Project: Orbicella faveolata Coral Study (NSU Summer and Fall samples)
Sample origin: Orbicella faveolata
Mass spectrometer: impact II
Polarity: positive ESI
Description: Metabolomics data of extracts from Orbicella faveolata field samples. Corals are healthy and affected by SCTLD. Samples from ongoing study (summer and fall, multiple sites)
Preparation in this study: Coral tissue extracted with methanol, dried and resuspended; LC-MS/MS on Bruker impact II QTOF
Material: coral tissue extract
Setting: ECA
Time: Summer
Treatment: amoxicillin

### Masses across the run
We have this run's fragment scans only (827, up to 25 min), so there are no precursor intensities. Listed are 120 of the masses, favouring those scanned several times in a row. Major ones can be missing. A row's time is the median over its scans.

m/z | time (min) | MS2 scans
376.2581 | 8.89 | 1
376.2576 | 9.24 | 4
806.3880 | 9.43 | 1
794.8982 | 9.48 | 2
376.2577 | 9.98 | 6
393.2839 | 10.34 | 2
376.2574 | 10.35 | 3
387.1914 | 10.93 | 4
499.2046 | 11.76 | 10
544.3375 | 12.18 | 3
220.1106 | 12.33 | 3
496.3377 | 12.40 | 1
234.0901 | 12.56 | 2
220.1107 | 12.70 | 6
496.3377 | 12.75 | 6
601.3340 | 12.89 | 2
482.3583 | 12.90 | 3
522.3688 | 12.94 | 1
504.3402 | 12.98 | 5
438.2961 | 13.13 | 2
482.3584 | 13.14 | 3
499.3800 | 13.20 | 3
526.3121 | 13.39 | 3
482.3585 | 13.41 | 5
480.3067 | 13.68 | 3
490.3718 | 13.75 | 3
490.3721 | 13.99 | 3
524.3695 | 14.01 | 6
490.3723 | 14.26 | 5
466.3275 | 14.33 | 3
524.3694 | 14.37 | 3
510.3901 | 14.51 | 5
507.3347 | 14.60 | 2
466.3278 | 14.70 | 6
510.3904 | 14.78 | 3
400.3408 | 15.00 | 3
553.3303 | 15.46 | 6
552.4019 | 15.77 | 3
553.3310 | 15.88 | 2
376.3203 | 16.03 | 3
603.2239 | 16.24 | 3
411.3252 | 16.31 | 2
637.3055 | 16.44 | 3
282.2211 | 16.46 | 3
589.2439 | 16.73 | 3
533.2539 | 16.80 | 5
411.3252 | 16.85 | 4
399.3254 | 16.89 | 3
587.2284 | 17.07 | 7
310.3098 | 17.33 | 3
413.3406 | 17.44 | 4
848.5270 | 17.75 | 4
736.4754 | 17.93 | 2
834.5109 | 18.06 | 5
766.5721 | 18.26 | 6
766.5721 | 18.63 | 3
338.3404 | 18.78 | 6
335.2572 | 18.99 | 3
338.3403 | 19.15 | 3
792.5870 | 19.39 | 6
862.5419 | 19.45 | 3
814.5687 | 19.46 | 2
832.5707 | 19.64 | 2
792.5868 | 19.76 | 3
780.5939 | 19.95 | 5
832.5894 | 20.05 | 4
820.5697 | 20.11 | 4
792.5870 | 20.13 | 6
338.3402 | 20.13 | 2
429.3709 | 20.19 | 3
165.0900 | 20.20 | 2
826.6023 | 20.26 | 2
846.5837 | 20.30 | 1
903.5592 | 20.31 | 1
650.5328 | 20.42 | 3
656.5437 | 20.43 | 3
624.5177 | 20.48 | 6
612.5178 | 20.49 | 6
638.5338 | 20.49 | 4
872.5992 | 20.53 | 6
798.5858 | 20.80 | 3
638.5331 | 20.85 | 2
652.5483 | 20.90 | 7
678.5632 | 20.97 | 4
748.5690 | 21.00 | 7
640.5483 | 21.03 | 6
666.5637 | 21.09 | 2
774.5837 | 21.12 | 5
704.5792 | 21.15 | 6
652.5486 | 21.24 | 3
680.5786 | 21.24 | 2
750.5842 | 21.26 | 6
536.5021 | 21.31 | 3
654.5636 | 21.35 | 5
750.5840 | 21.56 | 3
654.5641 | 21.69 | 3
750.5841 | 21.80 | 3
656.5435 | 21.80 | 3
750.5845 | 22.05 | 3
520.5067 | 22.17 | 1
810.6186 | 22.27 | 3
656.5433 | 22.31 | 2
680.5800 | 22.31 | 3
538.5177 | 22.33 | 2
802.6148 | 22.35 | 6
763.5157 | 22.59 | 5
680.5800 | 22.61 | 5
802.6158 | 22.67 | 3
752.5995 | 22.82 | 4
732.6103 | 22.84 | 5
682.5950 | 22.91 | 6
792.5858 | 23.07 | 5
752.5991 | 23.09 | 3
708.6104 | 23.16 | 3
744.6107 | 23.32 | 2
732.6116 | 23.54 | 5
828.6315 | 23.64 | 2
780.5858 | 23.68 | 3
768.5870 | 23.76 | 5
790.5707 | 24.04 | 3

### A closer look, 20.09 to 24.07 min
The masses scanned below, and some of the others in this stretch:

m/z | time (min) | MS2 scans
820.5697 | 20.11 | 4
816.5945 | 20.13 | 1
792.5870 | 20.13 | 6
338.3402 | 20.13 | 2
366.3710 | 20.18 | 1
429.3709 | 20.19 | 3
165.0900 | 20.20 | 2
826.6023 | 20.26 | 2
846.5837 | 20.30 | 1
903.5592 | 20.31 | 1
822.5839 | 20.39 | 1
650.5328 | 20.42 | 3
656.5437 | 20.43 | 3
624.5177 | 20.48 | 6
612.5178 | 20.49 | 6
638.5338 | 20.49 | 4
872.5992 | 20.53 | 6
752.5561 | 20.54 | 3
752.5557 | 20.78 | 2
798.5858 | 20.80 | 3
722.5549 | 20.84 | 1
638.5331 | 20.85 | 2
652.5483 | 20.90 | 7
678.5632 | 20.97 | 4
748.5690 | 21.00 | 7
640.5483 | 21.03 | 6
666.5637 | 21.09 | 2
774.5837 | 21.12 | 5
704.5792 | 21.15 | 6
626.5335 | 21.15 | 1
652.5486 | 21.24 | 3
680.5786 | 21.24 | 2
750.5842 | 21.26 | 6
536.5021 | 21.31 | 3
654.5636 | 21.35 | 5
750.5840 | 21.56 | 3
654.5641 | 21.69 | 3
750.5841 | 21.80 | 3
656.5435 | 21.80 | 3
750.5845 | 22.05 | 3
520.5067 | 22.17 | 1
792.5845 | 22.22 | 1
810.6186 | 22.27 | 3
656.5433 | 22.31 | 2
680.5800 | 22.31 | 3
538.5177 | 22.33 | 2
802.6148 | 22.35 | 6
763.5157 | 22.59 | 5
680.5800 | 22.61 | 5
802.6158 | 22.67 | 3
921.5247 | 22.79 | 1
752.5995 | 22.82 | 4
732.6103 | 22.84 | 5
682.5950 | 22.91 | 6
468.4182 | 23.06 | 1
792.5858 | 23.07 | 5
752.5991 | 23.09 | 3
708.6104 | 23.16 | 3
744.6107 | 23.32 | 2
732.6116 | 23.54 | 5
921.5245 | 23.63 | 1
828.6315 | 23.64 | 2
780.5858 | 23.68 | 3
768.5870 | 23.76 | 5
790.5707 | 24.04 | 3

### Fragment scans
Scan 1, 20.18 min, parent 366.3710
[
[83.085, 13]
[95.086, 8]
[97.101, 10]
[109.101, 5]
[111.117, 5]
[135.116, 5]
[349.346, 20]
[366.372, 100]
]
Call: The ion is C24H48NO+.

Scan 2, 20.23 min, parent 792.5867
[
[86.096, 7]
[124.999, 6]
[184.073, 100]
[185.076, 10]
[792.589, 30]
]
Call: Assigned product ions: 124.999 C2H6O4P+, 86.096 C5H12N+. Lipid: PC O-38:6 (C46H82NO7P, [M+H]+).

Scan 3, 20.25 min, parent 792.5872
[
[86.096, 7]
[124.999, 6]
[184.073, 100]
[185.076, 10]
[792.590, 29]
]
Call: Fragment formulas: 124.999 C2H6O4P+, 86.096 C5H12N+. Lipid: PC O-38:6 (C46H82NO7P, [M+H]+).

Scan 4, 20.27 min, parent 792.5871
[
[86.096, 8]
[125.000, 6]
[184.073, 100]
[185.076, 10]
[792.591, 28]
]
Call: Peaks explained: 125.000 C2H6O4P+, 86.096 C5H12N+. [M+H]+ of PC O-38:6, C46H82NO7P (rule-based lipid annotation). Only the total of carbons and double bonds is known.

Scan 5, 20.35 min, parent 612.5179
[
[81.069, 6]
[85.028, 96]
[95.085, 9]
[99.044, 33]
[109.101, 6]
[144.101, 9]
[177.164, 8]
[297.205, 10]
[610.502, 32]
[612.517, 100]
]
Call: Formula only (level 4): ion C36H70NO6+; adduct uncertain.

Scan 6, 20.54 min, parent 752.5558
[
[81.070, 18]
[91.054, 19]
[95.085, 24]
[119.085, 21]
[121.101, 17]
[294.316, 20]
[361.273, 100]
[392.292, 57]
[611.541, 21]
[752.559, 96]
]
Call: Likely formula C43H78NO7P ([M+H]+, ion C43H79NO7P+). Class: Glycerophospholipids.

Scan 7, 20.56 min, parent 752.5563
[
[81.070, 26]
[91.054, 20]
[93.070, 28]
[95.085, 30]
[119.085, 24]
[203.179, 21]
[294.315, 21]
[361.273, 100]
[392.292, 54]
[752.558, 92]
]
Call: Likely formula C43H78NO7P ([M+H]+, ion C43H79NO7P+).

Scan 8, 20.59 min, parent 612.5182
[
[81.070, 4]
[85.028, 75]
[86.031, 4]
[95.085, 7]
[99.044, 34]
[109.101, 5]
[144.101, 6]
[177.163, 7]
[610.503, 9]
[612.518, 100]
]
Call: Fragment formulas: 99.044 C5H7O2+, 85.028 C4H5O2+. Precursor ion composition C36H70NO6+; no structure assigned.

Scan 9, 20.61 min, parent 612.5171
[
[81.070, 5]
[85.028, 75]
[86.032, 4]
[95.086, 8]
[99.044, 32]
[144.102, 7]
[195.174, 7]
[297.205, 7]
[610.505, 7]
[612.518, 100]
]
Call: Peaks explained: 99.044 C5H7O2+, 95.086 C7H11+, 85.028 C4H5O2+. Precursor ion composition C36H70NO6+; no structure assigned.

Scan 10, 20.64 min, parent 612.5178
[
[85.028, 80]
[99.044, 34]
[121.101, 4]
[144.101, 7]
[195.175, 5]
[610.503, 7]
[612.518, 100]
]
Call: Assigned product ions: 99.044 C5H7O2+, 85.028 C4H5O2+. Precursor ion composition C36H70NO6+; no structure assigned.

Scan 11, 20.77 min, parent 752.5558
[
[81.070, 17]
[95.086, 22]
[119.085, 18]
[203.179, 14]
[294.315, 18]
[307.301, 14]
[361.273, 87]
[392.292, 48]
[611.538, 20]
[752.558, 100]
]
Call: Likely formula C43H78NO7P ([M+H]+, ion C43H79NO7P+).

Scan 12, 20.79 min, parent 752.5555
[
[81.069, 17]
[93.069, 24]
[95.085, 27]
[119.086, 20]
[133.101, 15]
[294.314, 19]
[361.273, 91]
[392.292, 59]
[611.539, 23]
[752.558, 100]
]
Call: Likely formula C43H78NO7P ([M+H]+, ion C43H79NO7P+).

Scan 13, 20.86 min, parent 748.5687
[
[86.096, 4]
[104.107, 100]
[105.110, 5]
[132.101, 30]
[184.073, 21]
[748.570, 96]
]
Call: Assigned ions: 132.101 C6H14NO2+, 104.107 C5H14NO+, 86.096 C5H12N+. Tentative composition C44H78NO8+.

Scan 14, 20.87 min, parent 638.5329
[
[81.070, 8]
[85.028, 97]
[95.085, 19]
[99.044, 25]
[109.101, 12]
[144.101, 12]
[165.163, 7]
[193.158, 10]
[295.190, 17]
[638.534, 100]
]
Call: The ion is best explained as C38H72NO6+.

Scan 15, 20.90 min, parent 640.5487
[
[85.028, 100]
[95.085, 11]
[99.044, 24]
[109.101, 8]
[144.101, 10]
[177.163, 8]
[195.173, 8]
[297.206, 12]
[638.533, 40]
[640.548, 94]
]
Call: Peaks explained: 297.206 C17H29O4+, 99.044 C5H7O2+, 85.028 C4H5O2+. Precursor ion composition C38H74NO6+; no structure assigned.

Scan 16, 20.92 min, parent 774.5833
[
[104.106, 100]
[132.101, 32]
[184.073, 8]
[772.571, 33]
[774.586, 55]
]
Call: Assigned ions: 132.101 C6H14NO2+, 104.106 C5H14NO+. Tentative composition C46H80NO8+.

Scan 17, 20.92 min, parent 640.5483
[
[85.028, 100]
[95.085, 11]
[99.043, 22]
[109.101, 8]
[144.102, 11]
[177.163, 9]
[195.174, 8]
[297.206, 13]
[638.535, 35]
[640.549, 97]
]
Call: Assigned ions: 297.206 C17H29O4+, 99.043 C5H7O2+, 95.085 C7H11+, 85.028 C4H5O2+. Precursor ion composition C38H74NO6+; no structure assigned.

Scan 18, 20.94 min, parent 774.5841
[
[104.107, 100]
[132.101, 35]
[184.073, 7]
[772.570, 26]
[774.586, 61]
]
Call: Assigned product ions: 132.101 C6H14NO2+, 104.107 C5H14NO+. Tentative composition C46H80NO8+.

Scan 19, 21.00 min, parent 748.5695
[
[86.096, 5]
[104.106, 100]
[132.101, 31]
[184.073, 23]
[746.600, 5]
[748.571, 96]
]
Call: Tentative composition C44H78NO8+.

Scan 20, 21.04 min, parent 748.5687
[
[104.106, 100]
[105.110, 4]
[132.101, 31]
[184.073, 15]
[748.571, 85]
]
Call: Assigned product ions: 132.101 C6H14NO2+, 104.106 C5H14NO+. Tentative composition C44H78NO8+.

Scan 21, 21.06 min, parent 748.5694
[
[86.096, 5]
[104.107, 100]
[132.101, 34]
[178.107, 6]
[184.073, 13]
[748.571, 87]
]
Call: Tentative composition C44H78NO8+.

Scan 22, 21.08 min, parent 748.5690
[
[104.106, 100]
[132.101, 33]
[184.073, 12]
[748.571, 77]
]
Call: Assigned product ions: 132.101 C6H14NO2+, 104.106 C5H14NO+. Tentative composition C44H78NO8+.

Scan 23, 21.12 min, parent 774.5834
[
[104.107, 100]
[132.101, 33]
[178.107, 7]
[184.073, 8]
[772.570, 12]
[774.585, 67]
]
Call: Peaks explained: 178.107 C7H16NO4+, 132.101 C6H14NO2+, 104.107 C5H14NO+. Tentative composition C46H80NO8+.

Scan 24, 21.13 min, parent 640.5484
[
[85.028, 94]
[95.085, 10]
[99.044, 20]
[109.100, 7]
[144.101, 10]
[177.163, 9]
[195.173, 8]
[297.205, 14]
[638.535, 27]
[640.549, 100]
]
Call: Precursor ion composition C38H74NO6+; no structure assigned.

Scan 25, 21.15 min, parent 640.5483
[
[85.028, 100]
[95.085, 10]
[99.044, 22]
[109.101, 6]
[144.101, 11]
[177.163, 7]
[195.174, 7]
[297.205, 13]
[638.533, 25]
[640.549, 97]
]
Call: The ion is best explained as C38H74NO6+.

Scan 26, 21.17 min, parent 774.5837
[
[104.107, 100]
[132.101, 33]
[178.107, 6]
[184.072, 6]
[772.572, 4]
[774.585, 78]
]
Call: Tentative composition C46H80NO8+.

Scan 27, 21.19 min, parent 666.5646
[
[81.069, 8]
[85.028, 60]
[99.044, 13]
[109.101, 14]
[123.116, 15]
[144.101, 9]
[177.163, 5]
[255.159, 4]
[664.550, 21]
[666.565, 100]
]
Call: Level 4: C40H76NO6+.

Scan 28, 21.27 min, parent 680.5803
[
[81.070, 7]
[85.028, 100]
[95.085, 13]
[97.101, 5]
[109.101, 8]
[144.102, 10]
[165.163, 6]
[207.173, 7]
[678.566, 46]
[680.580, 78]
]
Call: Level 4: C41H78NO6+.

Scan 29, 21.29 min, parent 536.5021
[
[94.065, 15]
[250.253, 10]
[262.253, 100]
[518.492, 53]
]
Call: Likely formula C34H65NO3 ([M+H]+, ion C34H66NO3+).

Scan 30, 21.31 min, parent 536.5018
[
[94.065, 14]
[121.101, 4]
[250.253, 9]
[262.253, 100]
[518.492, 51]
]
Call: Likely formula C34H65NO3 ([M+H]+, ion C34H66NO3+).

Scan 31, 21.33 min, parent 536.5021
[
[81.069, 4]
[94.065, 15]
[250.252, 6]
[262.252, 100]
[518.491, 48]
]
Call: Fragments: 518.491 C34H64NO2+, 262.252 C18H32N+, 250.252 C17H32N+, 94.065 C6H8N+, 81.069 C6H9+. Likely formula C34H65NO3 ([M+H]+, ion C34H66NO3+). Class: Sphingolipids.

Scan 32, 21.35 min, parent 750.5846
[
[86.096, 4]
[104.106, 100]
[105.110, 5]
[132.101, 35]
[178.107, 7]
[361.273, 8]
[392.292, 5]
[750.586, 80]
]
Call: The ion is C44H80NO8+. Class: Glycerolipids.

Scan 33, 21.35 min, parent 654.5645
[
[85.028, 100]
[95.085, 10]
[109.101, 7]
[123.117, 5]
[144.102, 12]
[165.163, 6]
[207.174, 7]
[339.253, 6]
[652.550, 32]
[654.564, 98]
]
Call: Fragment formulas: 109.101 C8H13+, 95.085 C7H11+, 85.028 C4H5O2+. Formula only (level 4): ion C39H76NO6+; adduct uncertain.

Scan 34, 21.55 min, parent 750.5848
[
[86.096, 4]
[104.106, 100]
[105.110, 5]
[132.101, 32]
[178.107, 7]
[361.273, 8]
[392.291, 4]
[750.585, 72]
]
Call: The ion is C44H80NO8+.

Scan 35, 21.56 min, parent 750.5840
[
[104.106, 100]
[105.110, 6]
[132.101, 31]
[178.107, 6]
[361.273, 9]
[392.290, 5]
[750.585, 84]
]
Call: Peaks explained: 361.273 C23H37O3+, 178.107 C7H16NO4+, 132.101 C6H14NO2+, 104.106 C5H14NO+. The ion is C44H80NO8+. Class: Glycerolipids.

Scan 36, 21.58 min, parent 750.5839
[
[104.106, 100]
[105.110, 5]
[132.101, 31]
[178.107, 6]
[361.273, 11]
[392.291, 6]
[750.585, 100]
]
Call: Assigned product ions: 361.273 C23H37O3+, 178.107 C7H16NO4+, 132.101 C6H14NO2+, 104.106 C5H14NO+. The ion is C44H80NO8+. Class: Glycerolipids.

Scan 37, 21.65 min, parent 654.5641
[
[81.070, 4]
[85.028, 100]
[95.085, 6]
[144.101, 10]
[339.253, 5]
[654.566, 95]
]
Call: Peaks explained: 339.253 C20H35O4+, 95.085 C7H11+, 85.028 C4H5O2+, 81.070 C6H9+. Formula only (level 4): ion C39H76NO6+; adduct uncertain.

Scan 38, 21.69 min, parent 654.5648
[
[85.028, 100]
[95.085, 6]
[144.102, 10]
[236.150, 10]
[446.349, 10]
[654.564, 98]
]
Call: Formula only (level 4): ion C39H76NO6+; adduct uncertain.

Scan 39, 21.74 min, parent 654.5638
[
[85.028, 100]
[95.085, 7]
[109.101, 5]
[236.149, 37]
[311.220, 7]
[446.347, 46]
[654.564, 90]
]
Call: Tentative composition C39H76NO6+.

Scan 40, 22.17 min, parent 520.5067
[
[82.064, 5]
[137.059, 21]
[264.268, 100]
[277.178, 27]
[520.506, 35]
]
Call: Likely formula C34H67NO3 ([M+H-H2O]+, ion C34H66NO2+). Class: Sphingolipids.

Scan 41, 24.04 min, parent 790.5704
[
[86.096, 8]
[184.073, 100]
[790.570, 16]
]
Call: [M+H]+ of PC O-38:7, C46H80NO7P (rule-based lipid annotation).

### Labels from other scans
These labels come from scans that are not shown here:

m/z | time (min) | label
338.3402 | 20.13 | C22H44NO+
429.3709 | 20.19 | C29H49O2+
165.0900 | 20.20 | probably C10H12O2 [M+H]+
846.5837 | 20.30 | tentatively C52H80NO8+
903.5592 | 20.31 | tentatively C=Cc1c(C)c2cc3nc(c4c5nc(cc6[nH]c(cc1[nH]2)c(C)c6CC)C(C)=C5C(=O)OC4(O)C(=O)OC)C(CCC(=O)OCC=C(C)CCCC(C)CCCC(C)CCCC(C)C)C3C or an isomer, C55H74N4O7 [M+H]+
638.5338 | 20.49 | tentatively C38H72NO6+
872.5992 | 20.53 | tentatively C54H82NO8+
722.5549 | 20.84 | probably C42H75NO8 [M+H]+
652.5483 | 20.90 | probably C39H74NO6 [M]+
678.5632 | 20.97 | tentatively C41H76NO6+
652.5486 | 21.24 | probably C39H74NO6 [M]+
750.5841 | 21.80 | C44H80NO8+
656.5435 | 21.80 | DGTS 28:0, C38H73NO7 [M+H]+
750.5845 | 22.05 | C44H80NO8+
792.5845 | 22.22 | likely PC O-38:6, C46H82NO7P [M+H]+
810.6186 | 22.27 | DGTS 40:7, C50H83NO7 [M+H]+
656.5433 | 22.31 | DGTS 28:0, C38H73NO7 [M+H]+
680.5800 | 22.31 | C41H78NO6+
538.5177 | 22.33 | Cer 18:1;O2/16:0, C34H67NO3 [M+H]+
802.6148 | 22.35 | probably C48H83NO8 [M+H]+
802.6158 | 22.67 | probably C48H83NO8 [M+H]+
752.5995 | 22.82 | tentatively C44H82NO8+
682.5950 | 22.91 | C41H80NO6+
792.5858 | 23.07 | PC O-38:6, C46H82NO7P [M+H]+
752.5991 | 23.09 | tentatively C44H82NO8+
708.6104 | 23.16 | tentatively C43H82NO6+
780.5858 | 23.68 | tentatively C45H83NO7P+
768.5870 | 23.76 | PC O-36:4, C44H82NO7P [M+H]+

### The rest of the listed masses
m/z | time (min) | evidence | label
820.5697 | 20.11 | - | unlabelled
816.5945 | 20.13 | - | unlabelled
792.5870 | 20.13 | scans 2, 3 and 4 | PC O-38:6, C46H82NO7P [M+H]+
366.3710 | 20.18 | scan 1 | C24H48NO+
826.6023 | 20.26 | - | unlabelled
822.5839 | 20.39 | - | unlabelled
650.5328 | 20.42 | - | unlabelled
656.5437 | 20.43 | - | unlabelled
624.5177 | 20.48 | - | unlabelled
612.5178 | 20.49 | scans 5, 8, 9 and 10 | C36H70NO6+
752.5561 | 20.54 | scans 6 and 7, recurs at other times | probably C43H78NO7P [M+H]+ (perhaps background, or a peak's tail)
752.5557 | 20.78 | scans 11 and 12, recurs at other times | probably C43H78NO7P [M+H]+ (perhaps background, or a peak's tail)
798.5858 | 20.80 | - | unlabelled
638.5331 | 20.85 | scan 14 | C38H72NO6+
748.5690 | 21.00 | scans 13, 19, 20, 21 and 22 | tentatively C44H78NO8+
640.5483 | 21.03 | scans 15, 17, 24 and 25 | C38H74NO6+
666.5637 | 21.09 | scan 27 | C40H76NO6+
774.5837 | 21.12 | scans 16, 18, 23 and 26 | tentatively C46H80NO8+
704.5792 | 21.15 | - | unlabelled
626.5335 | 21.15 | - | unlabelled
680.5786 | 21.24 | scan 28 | C41H78NO6+
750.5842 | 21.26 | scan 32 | C44H80NO8+
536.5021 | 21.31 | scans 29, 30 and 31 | probably C34H65NO3 [M+H]+
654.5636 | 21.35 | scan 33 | C39H76NO6+
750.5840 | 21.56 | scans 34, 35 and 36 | C44H80NO8+
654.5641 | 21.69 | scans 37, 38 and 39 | C39H76NO6+
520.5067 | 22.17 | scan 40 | probably C34H67NO3 [M+H-H2O]+
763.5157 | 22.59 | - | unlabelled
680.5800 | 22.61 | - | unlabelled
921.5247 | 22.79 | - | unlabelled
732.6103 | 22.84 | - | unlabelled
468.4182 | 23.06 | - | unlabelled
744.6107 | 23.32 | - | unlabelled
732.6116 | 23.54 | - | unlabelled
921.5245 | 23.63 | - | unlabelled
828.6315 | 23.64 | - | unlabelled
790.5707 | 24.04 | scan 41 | PC O-38:7, C46H80NO7P [M+H]+